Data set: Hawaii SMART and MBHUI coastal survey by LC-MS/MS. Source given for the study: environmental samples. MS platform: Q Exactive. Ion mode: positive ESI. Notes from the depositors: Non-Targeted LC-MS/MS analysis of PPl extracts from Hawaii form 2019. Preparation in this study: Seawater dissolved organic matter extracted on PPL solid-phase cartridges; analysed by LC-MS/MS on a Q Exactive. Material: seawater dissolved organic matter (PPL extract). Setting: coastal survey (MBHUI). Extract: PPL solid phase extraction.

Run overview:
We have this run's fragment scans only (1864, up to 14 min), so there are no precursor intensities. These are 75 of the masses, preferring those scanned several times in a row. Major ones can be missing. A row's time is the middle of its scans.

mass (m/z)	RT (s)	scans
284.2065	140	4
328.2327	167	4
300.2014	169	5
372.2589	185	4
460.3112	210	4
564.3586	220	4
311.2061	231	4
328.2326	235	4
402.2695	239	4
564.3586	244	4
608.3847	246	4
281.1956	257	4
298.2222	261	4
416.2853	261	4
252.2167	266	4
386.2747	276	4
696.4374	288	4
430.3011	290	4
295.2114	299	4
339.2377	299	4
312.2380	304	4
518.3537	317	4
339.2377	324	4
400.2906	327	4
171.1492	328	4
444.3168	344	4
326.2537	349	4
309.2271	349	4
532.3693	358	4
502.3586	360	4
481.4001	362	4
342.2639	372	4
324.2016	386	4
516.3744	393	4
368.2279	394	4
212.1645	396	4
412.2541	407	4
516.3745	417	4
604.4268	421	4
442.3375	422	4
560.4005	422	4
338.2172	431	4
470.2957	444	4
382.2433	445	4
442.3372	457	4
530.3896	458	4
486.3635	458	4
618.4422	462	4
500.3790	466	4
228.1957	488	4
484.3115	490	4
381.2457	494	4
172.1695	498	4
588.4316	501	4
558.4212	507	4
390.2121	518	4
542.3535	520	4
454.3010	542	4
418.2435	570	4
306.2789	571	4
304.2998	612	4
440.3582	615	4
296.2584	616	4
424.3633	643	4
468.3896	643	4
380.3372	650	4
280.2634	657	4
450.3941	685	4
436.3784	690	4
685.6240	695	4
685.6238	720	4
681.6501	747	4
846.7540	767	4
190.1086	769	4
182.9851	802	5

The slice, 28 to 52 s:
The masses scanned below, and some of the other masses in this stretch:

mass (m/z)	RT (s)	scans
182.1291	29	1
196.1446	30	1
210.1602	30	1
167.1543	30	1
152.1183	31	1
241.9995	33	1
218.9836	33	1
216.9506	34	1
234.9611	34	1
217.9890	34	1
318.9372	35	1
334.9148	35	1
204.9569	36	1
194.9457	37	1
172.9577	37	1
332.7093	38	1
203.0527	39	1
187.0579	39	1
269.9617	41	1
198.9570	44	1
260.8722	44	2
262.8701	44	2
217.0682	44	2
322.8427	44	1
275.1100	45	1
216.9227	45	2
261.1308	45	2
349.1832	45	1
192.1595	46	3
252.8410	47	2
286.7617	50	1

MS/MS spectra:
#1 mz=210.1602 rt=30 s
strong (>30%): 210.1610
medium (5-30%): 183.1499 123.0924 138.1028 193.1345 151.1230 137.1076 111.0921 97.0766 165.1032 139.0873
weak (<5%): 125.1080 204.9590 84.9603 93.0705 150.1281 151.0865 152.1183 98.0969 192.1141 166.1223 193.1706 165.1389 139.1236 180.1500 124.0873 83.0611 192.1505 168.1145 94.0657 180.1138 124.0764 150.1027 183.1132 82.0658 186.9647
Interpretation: Likely formula C11H19N3O ([M+H]+, ion C11H20N3O+). A better scan would help confirm this. Confidence 0.76.
Annotated peaks: 82.0658 = C5H8N+ | 83.0611 = C4H7N2+ | 93.0705 = C7H9+ | 94.0657 = C6H8N+ | 97.0766 = C5H9N2+ | 98.0969 = C6H12N+ | 111.0921 = C6H11N2+ | 123.0924 = C7H11N2+ | 124.0764 = C7H10NO+ | 124.0873 = C6H10N3+ | 125.1080 = C7H13N2+ | 137.1076 = C8H13N2+ | 138.1028 = C7H12N3+ | 139.0873 = C7H11N2O+ | 139.1236 = C8H15N2+ | 150.1027 = C8H12N3+ | 150.1281 = C10H16N+ | 151.0865 = C8H11N2O+ | 151.1230 = C9H15N2+ | 152.1183 = C8H14N3+ | 165.1032 = C9H13N2O+ | 165.1389 = C10H17N2+ | 166.1223 = C10H16NO+ | 168.1145 = C8H14N3O+ | 180.1138 = C9H14N3O+ | 180.1500 = C10H18N3+ | 183.1499 = C10H19N2O+ | 192.1505 = C11H18N3+ | 193.1345 = C11H17N2O+ | 210.1610 = C11H20N3O+ (precursor)

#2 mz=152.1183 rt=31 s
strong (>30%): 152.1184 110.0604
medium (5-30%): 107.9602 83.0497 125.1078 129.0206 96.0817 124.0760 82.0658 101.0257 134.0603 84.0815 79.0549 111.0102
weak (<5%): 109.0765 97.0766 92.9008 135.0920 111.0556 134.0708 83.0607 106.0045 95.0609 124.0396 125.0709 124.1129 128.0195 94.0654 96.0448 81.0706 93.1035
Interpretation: Tentative composition C8H14N3+. May be an in-source fragment.

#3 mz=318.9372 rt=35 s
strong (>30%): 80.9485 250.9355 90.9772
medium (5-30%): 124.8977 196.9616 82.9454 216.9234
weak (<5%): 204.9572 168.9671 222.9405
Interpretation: Reads as inorganic or metal-containing ion. Confidence 0.80.

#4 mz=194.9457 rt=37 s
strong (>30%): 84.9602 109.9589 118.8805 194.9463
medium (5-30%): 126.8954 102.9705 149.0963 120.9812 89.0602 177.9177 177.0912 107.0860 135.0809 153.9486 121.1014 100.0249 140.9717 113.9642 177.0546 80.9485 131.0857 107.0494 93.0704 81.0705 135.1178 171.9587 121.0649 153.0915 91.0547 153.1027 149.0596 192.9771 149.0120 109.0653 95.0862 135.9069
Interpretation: No confident formula. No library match.

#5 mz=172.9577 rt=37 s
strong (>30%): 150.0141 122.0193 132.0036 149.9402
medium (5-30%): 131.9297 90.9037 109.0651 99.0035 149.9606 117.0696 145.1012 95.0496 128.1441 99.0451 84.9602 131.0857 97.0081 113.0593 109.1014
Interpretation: No confident formula. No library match.

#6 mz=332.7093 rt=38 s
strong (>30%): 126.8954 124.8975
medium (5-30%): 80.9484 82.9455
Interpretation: Reads as inorganic or metal-containing ion. Confidence 0.80.

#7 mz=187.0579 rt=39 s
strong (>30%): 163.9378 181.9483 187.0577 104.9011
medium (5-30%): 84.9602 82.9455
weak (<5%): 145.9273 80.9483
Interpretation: Tentative composition C6H12NaO5+. This spectrum alone may not be enough to confirm it. Much of the strong signal is not assigned to this ion.

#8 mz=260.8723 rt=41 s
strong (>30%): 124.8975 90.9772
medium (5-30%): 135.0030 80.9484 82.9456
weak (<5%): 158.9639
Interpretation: Reads as inorganic or metal-containing ion. Confidence 0.80.

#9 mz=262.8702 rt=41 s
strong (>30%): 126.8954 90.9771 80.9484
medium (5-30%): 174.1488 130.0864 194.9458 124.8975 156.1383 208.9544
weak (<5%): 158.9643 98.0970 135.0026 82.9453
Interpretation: Reads as inorganic or metal-containing ion. Confidence 0.80.

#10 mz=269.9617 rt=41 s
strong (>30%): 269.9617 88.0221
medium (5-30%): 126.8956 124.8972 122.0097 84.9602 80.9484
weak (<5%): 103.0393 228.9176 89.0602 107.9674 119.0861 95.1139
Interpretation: No confident formula. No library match.

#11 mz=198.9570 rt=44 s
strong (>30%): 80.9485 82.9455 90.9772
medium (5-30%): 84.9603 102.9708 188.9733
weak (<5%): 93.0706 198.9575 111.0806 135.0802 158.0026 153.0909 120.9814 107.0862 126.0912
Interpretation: Reads as inorganic or metal-containing ion. Confidence 0.80.

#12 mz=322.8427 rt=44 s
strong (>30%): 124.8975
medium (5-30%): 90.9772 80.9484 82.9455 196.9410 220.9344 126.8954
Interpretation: Reads as inorganic or metal-containing ion. Confidence 0.65.

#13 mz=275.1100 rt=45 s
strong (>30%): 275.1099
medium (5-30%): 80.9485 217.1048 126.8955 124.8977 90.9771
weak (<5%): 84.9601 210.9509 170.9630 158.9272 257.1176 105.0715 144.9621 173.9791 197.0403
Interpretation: Reads as inorganic or metal-containing ion. Confidence 0.80.

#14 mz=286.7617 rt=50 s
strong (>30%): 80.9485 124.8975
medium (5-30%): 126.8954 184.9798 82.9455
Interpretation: Reads as inorganic or metal-containing ion. Confidence 0.80.

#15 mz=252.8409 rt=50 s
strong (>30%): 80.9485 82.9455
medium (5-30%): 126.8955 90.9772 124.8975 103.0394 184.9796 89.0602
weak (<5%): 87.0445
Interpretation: Reads as inorganic or metal-containing ion. Confidence 0.80.

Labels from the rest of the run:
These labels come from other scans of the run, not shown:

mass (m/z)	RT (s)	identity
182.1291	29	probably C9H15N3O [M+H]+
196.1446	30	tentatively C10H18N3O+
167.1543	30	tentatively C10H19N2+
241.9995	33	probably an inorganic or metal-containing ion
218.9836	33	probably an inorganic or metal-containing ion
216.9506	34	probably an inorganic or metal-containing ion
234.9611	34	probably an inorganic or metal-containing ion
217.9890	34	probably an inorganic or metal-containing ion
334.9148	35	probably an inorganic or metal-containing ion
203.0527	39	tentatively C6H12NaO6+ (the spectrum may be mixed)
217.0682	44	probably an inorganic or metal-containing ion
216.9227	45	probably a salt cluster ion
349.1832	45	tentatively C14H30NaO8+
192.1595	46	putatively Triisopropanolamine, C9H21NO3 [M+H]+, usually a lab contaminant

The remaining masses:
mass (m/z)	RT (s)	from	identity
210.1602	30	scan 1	probably C11H19N3O [M+H]+
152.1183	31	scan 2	tentatively C8H14N3+
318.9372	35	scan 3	probably an inorganic or metal-containing ion
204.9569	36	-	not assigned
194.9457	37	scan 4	not assigned
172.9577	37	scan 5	not assigned
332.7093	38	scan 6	probably an inorganic or metal-containing ion
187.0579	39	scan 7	tentatively C6H12NaO5+ (the spectrum may be mixed)
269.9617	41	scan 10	not assigned
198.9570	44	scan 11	probably an inorganic or metal-containing ion
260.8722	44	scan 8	probably an inorganic or metal-containing ion
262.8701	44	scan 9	probably an inorganic or metal-containing ion
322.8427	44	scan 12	probably an inorganic or metal-containing ion
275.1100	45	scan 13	probably an inorganic or metal-containing ion
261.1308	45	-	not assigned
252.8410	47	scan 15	probably an inorganic or metal-containing ion
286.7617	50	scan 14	probably an inorganic or metal-containing ion